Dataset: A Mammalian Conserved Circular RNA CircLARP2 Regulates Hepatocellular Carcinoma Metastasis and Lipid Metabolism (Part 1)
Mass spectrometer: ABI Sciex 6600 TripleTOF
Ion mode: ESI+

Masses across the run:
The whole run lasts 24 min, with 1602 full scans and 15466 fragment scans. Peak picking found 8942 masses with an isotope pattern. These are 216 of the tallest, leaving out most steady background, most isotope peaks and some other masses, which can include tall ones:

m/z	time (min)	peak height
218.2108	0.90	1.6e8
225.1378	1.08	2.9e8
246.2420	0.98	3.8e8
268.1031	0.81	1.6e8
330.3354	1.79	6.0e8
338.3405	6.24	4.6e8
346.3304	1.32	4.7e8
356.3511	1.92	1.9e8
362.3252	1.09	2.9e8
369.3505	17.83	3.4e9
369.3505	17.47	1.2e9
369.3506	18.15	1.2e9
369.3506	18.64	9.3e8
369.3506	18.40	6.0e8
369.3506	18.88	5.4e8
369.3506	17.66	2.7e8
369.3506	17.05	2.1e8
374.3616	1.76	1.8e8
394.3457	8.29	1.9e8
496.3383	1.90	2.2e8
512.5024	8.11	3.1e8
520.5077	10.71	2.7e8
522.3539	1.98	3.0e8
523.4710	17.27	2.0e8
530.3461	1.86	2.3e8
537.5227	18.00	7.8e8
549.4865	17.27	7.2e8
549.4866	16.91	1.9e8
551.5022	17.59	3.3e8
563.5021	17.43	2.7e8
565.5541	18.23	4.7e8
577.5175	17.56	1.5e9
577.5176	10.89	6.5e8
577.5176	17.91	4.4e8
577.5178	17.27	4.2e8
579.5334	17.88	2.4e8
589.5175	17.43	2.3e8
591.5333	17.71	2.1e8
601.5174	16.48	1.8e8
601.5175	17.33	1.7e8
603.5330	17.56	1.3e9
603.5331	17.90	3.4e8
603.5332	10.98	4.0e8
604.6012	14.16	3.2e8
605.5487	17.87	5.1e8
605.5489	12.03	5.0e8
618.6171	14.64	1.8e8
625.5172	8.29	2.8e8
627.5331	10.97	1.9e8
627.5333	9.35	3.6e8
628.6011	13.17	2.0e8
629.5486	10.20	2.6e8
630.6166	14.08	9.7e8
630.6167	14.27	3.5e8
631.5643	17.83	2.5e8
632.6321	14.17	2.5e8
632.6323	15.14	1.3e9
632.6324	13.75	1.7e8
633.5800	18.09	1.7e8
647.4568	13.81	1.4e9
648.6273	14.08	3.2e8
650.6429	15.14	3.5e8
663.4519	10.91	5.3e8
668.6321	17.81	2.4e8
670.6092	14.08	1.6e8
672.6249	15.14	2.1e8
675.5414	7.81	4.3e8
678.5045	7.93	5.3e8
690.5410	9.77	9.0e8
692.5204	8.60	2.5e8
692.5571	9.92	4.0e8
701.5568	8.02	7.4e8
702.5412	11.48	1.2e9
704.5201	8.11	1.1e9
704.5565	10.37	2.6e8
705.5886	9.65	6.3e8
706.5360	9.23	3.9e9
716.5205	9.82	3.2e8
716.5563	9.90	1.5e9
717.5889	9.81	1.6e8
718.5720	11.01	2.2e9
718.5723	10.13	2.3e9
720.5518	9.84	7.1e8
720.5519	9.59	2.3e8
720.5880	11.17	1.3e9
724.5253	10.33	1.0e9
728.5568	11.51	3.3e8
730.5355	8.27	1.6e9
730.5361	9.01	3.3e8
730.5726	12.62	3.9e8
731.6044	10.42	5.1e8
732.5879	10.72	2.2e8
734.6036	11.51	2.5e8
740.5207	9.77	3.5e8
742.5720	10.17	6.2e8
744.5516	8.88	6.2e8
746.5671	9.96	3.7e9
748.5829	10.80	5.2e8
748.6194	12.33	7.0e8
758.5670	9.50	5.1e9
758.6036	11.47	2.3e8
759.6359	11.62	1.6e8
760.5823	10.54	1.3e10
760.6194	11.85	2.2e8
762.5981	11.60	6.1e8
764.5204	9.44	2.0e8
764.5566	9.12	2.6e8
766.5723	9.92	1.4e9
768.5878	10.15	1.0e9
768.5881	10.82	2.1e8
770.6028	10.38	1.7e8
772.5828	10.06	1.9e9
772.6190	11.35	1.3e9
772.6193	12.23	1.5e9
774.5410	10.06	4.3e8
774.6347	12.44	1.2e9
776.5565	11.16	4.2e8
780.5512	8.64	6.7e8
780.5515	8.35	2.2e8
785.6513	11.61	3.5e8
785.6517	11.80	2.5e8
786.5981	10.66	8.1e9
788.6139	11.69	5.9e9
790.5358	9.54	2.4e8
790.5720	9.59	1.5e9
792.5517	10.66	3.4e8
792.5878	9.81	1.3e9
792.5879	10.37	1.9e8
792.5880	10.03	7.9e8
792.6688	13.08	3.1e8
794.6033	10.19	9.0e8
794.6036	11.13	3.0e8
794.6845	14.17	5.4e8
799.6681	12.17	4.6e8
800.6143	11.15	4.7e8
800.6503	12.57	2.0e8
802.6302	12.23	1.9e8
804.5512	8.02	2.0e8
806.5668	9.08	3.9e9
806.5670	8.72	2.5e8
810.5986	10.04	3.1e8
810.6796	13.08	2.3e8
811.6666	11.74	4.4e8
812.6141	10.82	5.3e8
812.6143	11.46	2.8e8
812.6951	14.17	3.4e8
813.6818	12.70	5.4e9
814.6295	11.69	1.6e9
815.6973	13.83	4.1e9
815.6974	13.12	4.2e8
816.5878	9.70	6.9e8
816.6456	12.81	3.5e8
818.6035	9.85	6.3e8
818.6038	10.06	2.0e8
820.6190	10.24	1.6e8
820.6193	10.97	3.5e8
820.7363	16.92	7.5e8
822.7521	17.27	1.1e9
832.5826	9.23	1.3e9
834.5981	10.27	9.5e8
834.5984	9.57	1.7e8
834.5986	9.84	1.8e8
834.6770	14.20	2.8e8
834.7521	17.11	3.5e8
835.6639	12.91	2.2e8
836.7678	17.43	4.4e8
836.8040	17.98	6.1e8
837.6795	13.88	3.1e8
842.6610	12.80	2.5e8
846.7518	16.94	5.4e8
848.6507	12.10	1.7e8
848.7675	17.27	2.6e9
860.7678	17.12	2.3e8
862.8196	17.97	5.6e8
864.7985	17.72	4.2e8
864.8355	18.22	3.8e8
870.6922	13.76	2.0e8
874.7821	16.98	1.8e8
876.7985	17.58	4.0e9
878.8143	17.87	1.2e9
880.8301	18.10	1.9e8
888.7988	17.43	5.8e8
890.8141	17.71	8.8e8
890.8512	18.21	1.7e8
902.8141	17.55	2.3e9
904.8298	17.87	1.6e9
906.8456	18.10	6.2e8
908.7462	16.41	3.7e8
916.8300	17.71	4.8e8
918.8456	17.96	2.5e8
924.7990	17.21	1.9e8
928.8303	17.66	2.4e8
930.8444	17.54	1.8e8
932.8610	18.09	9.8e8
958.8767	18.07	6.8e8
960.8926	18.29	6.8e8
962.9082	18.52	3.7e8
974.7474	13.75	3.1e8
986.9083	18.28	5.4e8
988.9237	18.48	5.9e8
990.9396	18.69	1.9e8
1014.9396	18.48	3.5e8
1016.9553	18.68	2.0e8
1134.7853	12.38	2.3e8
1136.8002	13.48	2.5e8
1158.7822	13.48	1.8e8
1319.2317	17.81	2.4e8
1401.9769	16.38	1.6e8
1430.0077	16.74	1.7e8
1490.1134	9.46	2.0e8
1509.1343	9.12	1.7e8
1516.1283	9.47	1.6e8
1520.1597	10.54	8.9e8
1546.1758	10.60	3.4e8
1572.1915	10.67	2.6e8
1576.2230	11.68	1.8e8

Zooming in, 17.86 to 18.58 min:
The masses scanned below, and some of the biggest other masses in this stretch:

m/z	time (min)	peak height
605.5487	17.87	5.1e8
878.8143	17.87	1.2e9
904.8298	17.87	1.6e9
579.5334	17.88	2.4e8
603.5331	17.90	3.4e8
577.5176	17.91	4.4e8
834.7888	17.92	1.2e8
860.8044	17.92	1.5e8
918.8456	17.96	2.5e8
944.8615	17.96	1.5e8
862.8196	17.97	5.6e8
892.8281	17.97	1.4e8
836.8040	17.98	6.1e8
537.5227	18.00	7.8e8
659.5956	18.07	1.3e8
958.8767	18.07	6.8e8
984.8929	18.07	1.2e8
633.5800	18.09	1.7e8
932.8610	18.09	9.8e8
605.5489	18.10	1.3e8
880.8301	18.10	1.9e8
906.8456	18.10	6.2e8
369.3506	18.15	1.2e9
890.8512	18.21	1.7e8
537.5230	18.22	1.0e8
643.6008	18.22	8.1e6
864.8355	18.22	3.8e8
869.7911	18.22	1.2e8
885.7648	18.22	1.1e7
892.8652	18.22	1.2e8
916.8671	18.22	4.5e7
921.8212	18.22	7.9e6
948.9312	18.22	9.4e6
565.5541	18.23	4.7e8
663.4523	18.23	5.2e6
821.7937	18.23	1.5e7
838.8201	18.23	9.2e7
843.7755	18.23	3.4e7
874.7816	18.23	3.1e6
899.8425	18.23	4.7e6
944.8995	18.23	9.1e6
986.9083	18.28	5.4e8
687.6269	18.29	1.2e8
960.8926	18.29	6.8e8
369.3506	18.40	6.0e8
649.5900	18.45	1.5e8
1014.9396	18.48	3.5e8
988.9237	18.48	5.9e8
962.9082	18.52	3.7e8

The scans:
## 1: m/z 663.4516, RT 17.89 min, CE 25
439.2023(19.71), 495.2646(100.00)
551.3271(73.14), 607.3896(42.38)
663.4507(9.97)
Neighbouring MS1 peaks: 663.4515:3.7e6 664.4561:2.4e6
Tris(2,4-di-tert-butylphenyl)phosphate, C42H63O4P, [M+H]+, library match (level 2). SMILES CC(C)(C)c1ccc(OP(=O)(Oc2ccc(C(C)(C)C)cc2C(C)(C)C)Oc2ccc(C(C)(C)C)cc2C(C)(C)C)c(C(C)(C)C)c1 No standard was run, so an isomer is possible. Belongs to Organic phosphoric acids and derivatives.
Annotated peaks: 439.2023 C26H32O4P+ | 495.2646 C30H40O4P+ loss of C12H24 | 551.3271 C34H48O4P+ loss of C8H16 | 607.3896 C38H56O4P+ loss of C4H8 | 663.4507 C42H64O4P+ precursor

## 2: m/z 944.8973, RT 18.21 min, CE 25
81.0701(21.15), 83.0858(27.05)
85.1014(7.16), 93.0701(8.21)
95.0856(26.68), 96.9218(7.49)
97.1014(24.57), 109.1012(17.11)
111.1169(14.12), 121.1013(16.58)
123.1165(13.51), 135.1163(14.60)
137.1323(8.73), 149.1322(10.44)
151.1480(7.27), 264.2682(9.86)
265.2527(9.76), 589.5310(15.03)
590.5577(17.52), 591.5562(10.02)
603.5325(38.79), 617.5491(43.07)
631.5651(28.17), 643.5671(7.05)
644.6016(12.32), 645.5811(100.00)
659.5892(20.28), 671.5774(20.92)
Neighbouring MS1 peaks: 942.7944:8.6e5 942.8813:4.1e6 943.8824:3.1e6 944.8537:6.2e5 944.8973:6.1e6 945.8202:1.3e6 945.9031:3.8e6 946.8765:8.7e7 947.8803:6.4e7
Best ion formula, uncertain: C61H118NO5+.
Annotated peaks: 81.0701 C6H9+ | 83.0858 C6H11+ | 85.1014 C6H13+ | 93.0701 C7H9+ | 95.0856 C7H11+ | 97.1014 C7H13+ | 109.1012 C8H13+ | 111.1169 C8H15+ | 121.1013 C9H13+ | 123.1165 C9H15+ | 135.1163 C10H15+ | 137.1323 C10H17+ | 149.1322 C11H17+ | 151.1480 C11H19+ | 264.2682 C18H34N+ | 265.2527 C18H33O+ | 617.5491 C40H73O4+ | 631.5651 C41H75O4+ | 645.5811 C42H77O4+

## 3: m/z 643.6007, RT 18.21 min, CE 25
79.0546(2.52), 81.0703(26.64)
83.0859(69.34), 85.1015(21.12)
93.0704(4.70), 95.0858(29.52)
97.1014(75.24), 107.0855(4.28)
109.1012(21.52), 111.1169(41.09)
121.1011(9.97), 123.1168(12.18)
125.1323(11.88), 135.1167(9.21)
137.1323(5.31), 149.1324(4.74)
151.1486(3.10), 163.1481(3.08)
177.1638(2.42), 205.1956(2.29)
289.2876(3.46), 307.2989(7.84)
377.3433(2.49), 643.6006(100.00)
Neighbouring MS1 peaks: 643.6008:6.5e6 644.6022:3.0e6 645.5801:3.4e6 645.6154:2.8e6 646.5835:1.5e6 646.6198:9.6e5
Best ion formula, uncertain: C43H79O3+. (p = 0.80).
Annotated peaks: 81.0703 C6H9+ | 83.0859 C6H11+ | 85.1015 C6H13+ | 93.0704 C7H9+ | 95.0858 C7H11+ | 97.1014 C7H13+ | 107.0855 C8H11+ | 109.1012 C8H13+ | 111.1169 C8H15+ | 121.1011 C9H13+ | 123.1168 C9H15+ | 125.1323 C9H17+ | 135.1167 C10H15+ | 137.1323 C10H17+ | 149.1324 C11H17+ | 151.1486 C11H19+ | 163.1481 C12H19+ | 307.2989 C21H39O+ | 643.6006 C43H79O3+ precursor

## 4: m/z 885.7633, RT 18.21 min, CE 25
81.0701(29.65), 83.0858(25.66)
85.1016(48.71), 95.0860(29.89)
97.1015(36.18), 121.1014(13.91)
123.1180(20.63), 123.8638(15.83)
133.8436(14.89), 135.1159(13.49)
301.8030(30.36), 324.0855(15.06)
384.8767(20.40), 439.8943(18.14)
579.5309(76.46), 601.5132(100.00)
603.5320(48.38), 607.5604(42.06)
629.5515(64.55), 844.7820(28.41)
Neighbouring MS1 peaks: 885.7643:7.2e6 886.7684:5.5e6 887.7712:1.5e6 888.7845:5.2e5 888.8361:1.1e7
Best ion formula, uncertain: C55H106KO5+. This ion alone may not settle the call.

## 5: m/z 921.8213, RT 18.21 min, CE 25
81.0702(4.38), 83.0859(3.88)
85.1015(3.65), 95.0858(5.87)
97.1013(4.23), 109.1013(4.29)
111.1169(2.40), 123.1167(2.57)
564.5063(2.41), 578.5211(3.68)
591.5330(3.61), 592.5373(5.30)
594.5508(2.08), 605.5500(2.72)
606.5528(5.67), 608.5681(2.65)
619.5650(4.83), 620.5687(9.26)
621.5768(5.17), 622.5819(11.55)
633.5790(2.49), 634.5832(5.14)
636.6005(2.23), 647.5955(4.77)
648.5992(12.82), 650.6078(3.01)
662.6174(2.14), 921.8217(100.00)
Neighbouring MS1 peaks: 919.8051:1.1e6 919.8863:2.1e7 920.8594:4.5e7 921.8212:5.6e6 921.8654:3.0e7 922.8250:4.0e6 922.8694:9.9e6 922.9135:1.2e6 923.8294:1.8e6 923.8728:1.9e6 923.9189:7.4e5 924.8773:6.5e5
The ion is C59H110NaO5+. This ion alone may not settle the call. The spectrum may be mixed.

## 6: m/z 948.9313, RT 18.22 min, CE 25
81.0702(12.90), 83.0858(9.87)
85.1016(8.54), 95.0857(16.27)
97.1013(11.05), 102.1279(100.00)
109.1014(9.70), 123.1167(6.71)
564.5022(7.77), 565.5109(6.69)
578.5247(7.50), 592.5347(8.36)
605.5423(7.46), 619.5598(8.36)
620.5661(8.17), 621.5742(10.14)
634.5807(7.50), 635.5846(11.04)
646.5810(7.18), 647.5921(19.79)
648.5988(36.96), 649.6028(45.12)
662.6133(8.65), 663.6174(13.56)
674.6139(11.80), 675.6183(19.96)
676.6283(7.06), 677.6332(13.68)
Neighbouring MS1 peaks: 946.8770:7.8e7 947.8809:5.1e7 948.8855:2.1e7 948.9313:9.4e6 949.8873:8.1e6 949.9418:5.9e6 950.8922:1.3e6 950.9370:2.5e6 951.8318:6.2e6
By mass alone: 123.1167 C9H15+, 109.1014 C8H13+, 102.1279 C6H16N+, 97.1013 C7H13+, 95.0857 C7H11+, 85.1016 C6H13+, 83.0858 C6H11+, 81.0702 C6H9+. The spectrum may be mixed.

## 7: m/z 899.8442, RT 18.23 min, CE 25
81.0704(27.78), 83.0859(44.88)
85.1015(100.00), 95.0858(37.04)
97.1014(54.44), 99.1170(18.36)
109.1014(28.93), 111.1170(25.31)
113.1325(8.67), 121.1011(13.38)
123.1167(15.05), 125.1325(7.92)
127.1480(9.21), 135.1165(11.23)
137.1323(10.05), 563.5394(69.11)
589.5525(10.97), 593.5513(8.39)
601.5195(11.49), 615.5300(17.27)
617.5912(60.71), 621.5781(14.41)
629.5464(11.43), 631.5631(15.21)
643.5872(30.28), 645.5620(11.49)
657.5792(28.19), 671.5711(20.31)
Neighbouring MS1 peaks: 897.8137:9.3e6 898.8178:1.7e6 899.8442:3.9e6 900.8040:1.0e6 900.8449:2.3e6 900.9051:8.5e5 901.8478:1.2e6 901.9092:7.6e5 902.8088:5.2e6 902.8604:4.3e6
Elutes with scan 5, and the two masses fit one molecule, C59H110O5, as [M+Na]+ there and [M+H]+ here. From this scan alone: By mass alone: 137.1323 C10H17+, 135.1165 C10H15+, 127.1480 C9H19+, 125.1325 C9H17+, 123.1167 C9H15+, 121.1011 C9H13+, 113.1325 C8H17+, 111.1170 C8H15+, 109.1014 C8H13+, 99.1170 C7H15+, 97.1014 C7H13+, 95.0858 C7H11+, 85.1015 C6H13+, 83.0859 C6H11+, 81.0704 C6H9+.

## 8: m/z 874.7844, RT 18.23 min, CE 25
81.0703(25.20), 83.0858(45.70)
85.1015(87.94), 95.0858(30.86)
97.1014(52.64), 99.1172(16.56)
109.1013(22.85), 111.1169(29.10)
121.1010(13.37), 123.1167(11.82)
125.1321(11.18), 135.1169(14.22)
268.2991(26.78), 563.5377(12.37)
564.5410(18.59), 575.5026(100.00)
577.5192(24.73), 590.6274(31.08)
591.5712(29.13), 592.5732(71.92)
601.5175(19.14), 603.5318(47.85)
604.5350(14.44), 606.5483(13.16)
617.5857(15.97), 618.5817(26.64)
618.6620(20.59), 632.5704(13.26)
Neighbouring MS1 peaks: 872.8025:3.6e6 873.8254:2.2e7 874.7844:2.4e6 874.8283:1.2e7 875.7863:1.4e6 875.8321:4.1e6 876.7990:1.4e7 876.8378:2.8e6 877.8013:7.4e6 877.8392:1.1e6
The ion is C55H104NO6+. (p = 0.98). Class: Glycerolipids.
Annotated peaks: 81.0703 C6H9+ | 83.0858 C6H11+ | 85.1015 C6H13+ | 95.0858 C7H11+ | 97.1014 C7H13+ | 99.1172 C7H15+ | 109.1013 C8H13+ | 111.1169 C8H15+ | 121.1010 C9H13+ | 123.1167 C9H15+ | 125.1321 C9H17+ | 135.1169 C10H15+ | 268.2991 C18H38N+ | 575.5026 C37H67O4+ | 577.5192 C37H69O4+ | 591.5712 C39H75O3+ | 601.5175 C39H69O4+ | 617.5857 C41H77O3+ | 618.5817 C40H76NO3+

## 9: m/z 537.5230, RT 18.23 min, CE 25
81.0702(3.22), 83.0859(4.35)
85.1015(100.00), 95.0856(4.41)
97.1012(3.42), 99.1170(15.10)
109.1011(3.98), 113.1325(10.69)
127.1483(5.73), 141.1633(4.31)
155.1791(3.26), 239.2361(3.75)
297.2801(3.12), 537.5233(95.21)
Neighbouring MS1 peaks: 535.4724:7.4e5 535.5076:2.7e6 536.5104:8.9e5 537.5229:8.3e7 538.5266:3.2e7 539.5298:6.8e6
Candidate ion formulas, none certain: C35H69O3+, score 0.89. The first would be C35H68O3 as [M+H]+. Under C35H69O3+: assigned ions: 141.1633 C10H21+, 127.1483 C9H19+, 113.1325 C8H17+, 99.1170 C7H15+, 95.0856 C7H11+, 85.1015 C6H13+, 83.0859 C6H11+.

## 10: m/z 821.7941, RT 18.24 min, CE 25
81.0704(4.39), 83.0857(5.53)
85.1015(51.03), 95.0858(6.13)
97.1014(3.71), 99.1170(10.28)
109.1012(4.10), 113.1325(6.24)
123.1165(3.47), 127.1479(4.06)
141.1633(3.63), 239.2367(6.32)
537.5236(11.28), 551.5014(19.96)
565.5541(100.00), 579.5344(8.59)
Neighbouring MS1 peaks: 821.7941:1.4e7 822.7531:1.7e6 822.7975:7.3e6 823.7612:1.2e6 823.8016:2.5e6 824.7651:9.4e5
Best ion formula, uncertain: C53H105O5+.
Annotated peaks: 81.0704 C6H9+ | 83.0857 C6H11+ | 85.1015 C6H13+ | 95.0858 C7H11+ | 99.1170 C7H15+ | 109.1012 C8H13+ | 113.1325 C8H17+ | 127.1479 C9H19+ | 239.2367 C16H31O+ | 537.5236 C35H69O3+ | 565.5541 C37H73O3+ | 579.5344 C37H71O4+

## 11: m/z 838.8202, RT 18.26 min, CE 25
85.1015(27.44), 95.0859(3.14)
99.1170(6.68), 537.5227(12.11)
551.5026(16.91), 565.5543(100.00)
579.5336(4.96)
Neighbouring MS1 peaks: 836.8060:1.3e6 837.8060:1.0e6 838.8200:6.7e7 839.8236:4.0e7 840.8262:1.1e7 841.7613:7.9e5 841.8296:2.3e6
Elutes with scan 10, and together they fit one molecule, C53H104O5, as [M+H]+ there and [M+NH4]+ here. The ion is then C53H108NO5+.
Annotated peaks: 85.1015 C6H13+ | 99.1170 C7H15+ | 537.5227 C35H69O3+ | 565.5543 C37H73O3+

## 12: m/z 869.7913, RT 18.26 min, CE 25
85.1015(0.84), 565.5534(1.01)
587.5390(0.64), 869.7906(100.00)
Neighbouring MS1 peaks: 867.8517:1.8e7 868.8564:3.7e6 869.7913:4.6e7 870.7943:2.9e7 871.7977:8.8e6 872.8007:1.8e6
Comes out with scan 4, and together they fit one molecule, C55H106O5, as [M+K]+ there and [M+Na]+ here. That would make the ion C55H106NaO5+.
Annotated peaks: 85.1015 C6H13+ | 869.7906 C55H106NaO5+ precursor

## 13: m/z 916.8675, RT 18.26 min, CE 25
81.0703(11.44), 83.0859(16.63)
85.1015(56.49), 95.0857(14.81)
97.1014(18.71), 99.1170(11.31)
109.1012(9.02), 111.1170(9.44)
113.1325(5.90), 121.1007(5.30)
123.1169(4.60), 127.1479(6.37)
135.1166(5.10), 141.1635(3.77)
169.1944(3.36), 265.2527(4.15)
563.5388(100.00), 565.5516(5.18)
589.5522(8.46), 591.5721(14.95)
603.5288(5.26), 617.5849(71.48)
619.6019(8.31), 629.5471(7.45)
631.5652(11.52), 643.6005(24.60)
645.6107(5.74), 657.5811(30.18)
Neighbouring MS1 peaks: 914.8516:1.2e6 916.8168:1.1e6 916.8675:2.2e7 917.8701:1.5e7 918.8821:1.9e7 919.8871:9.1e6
Comes out with scan 5, and the two masses fit one molecule, C59H110O5, as [M+Na]+ there and [M+NH4]+ here. The ion is then C59H114NO5+.
Annotated peaks: 81.0703 C6H9+ | 83.0859 C6H11+ | 85.1015 C6H13+ | 95.0857 C7H11+ | 97.1014 C7H13+ | 99.1170 C7H15+ | 109.1012 C8H13+ | 111.1170 C8H15+ | 113.1325 C8H17+ | 121.1007 C9H13+ | 123.1169 C9H15+ | 127.1479 C9H19+ | 135.1166 C10H15+ | 265.2527 C18H33O+ | 563.5388 C37H71O3+ | 591.5721 C39H75O3+ | 619.6019 C41H79O3+ | 631.5652 C41H75O4+ | 643.6005 C43H79O3+

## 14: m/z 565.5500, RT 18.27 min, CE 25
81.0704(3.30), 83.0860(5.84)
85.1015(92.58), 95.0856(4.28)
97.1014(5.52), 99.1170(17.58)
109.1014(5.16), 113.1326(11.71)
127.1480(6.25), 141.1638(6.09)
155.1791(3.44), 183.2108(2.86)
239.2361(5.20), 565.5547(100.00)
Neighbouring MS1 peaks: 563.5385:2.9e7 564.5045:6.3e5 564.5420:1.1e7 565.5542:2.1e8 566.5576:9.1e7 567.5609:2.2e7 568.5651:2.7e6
By mass alone: 141.1638 C10H21+, 127.1480 C9H19+, 113.1326 C8H17+, 109.1014 C8H13+, 99.1170 C7H15+, 97.1014 C7H13+, 85.1015 C6H13+, 83.0860 C6H11+.

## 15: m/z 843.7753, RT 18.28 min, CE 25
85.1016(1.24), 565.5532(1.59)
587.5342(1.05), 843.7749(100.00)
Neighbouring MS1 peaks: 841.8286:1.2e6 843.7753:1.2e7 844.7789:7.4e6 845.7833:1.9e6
Comes out with scan 11, and together they fit one molecule, C53H104O5, as [M+NH4]+ there and [M+Na]+ here. So this ion is probably C53H104NaO5+.

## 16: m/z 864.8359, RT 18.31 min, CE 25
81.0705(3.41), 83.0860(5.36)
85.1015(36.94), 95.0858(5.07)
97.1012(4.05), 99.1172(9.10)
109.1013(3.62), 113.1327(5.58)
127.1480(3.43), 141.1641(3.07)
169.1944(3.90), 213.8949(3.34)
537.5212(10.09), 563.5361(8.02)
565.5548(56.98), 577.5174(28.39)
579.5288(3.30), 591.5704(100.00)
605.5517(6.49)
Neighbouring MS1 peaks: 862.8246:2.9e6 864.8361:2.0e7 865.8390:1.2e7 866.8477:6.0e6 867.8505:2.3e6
Appears at about the same time as scan 4, and the two masses fit one molecule, C55H106O5, as [M+K]+ there and [M+NH4]+ here. That would make the ion C55H110NO5+.
Annotated peaks: 83.0860 C6H11+ | 85.1015 C6H13+ | 95.0858 C7H11+ | 97.1012 C7H13+ | 99.1172 C7H15+ | 113.1327 C8H17+ | 565.5548 C37H73O3+ | 591.5704 C39H75O3+

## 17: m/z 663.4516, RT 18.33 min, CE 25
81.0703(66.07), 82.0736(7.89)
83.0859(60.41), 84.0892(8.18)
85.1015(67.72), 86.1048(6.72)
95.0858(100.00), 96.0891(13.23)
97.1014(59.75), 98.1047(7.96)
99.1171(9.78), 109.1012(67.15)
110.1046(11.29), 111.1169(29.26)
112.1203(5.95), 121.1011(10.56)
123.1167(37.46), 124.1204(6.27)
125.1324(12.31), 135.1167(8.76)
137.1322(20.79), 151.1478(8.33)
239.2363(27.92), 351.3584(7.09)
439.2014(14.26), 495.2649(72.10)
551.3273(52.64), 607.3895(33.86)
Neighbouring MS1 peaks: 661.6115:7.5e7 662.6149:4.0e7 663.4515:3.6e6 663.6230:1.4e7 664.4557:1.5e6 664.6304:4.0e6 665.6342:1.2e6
Best ion formula, uncertain: C42H64O4P+. The call may need more than this one scan. (p = 0.75) The spectrum may be mixed.
Ranked candidates for C42H63O4P [M+H]+: Tris(2,4-di-tert-butylphenyl)phosphate, CC(C)(C)c1ccc(OP(=O)(Oc2ccc(C(C)(C)C)cc2C(C)(C)C)Oc2ccc(C(C)(C)C)cc2C(C)(C)C)c(C(C)(C)C)c1 36% | tris(3,5-ditert-butylphenyl) phosphate, CC(C)(C)c1cc(OP(=O)(Oc2cc(C(C)(C)C)cc(C(C)(C)C)c2)Oc2cc(C(C)(C)C)cc(C(C)(C)C)c2)cc(C(C)(C)C)c1 8% | something else 56%
Annotated peaks: 81.0703 C6H9+ | 83.0859 C6H11+ | 85.1015 C6H13+ | 95.0858 C7H11+ | 97.1014 C7H13+ | 99.1171 C7H15+ | 109.1012 C8H13+ | 111.1169 C8H15+ | 121.1011 C9H13+ | 123.1167 C9H15+ | 125.1324 C9H17+ | 135.1167 C10H15+ | 137.1322 C10H17+ | 151.1478 C11H19+ | 239.2363 C16H31O+ | 495.2649 C30H40O4P+ loss of C12H24 | 551.3273 C34H48O4P+ loss of C8H16 | 607.3895 C38H56O4P+ loss of C4H8

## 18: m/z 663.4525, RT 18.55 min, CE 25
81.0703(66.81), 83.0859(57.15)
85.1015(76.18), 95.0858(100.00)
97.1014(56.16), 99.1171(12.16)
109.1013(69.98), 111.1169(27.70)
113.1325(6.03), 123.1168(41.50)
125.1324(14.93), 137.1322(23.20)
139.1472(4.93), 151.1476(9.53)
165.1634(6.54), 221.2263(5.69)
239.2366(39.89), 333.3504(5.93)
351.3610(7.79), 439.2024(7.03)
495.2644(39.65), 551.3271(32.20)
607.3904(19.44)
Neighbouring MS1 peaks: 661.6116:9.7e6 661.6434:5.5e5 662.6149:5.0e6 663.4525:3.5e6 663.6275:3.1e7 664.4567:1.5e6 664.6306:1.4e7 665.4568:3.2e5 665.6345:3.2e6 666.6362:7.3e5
[M+H]+ of C42H63O4P, probably Tris(2,4-di-tert-butylphenyl)phosphate, CC(C)(C)c1ccc(OP(=O)(Oc2ccc(C(C)(C)C)cc2C(C)(C)C)Oc2ccc(C(C)(C)C)cc2C(C)(C)C)c(C(C)(C)C)c1. A better scan would help confirm this. (p = 0.74) The spectrum may be mixed.
Ranked candidates for C42H63O4P [M+H]+: Tris(2,4-di-tert-butylphenyl)phosphate, CC(C)(C)c1ccc(OP(=O)(Oc2ccc(C(C)(C)C)cc2C(C)(C)C)Oc2ccc(C(C)(C)C)cc2C(C)(C)C)c(C(C)(C)C)c1 74% | tris(3,5-ditert-butylphenyl) phosphate, CC(C)(C)c1cc(OP(=O)(Oc2cc(C(C)(C)C)cc(C(C)(C)C)c2)Oc2cc(C(C)(C)C)cc(C(C)(C)C)c2)cc(C(C)(C)C)c1 4% | something else 22%
Annotated peaks: 81.0703 C6H9+ | 83.0859 C6H11+ | 85.1015 C6H13+ | 95.0858 C7H11+ | 97.1014 C7H13+ | 99.1171 C7H15+ | 109.1013 C8H13+ | 111.1169 C8H15+ | 113.1325 C8H17+ | 123.1168 C9H15+ | 125.1324 C9H17+ | 137.1322 C10H17+ | 151.1476 C11H19+ | 165.1634 C12H21+ | 221.2263 C16H29+ | 239.2366 C16H31O+ | 439.2024 C26H32O4P+ | 551.3271 C34H48O4P+ loss of C8H16 | 607.3904 C38H56O4P+ loss of C4H8

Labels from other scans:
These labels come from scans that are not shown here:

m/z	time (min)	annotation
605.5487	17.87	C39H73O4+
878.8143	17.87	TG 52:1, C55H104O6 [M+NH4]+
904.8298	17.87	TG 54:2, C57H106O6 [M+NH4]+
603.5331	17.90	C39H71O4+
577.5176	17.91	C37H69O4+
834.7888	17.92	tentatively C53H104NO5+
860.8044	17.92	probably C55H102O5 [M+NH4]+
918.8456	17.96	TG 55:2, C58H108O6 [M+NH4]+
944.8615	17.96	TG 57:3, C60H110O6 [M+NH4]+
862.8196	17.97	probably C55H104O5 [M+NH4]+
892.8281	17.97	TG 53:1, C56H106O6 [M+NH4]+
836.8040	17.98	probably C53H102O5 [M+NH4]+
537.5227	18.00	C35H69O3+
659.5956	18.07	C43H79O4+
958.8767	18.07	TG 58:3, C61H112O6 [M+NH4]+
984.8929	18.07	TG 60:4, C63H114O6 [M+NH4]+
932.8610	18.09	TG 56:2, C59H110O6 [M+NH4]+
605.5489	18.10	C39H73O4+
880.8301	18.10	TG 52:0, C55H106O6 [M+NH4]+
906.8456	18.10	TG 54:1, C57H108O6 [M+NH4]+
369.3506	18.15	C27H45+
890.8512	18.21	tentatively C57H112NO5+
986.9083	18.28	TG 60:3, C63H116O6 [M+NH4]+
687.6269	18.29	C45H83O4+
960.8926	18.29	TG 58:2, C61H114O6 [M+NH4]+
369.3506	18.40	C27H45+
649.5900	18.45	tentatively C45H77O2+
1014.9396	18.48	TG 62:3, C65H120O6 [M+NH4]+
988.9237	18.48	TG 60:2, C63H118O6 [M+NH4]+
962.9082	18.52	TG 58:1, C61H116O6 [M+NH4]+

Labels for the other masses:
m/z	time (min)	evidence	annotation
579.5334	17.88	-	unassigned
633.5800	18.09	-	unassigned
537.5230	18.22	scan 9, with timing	probably an in-source fragment of the molecule that gives 838.8201 (C53H104O5)
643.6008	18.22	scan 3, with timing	C43H79O3+, probably an in-source fragment of the molecule that gives 916.8671 (C59H110O5)
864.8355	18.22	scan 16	probably C55H106O5 [M+NH4]+
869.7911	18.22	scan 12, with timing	probably [M+Na]+ of the molecule that gives 864.8355 (C55H106O5)
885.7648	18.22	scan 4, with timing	probably [M+K]+ of the molecule that gives 864.8355 (C55H106O5)
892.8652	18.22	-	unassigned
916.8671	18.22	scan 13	probably C59H110O5 [M+NH4]+
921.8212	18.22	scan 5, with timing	probably [M+Na]+ of the molecule that gives 916.8671 (C59H110O5)
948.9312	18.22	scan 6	unassigned
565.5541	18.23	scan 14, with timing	probably an in-source fragment of the molecule that gives 864.8355 (C55H106O5)
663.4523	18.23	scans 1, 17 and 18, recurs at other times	putatively Tris(2,4-di-tert-butylphenyl)phosphate, C42H63O4P [M+H]+, usually a lab contaminant (perhaps background, or a peak's tail)
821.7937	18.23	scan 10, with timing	probably [M+H]+ of the molecule that gives 838.8201 (C53H104O5)
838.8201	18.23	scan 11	probably C53H104O5 [M+NH4]+
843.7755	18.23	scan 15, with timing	probably [M+Na]+ of the molecule that gives 838.8201 (C53H104O5)
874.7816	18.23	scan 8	C55H104NO6+
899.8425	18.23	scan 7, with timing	probably [M+H]+ of the molecule that gives 916.8671 (C59H110O5)
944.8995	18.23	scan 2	tentatively C61H118NO5+

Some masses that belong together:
- At 18.22 min, 4 masses probably come from one molecule, C55H106O5: 864.8355 [M+NH4]+, 869.7911 [M+Na]+, 885.7648 [M+K]+ and 565.5541 fragment.
- At 18.22 min, 4 masses probably come from one molecule, C59H110O5: 916.8671 [M+NH4]+, 899.8425 [M+H]+, 921.8212 [M+Na]+ and 643.6008 fragment.
- At 18.23 min, 4 masses probably come from one molecule, C53H104O5: 838.8201 [M+NH4]+, 821.7937 [M+H]+, 843.7755 [M+Na]+ and 537.5230 fragment.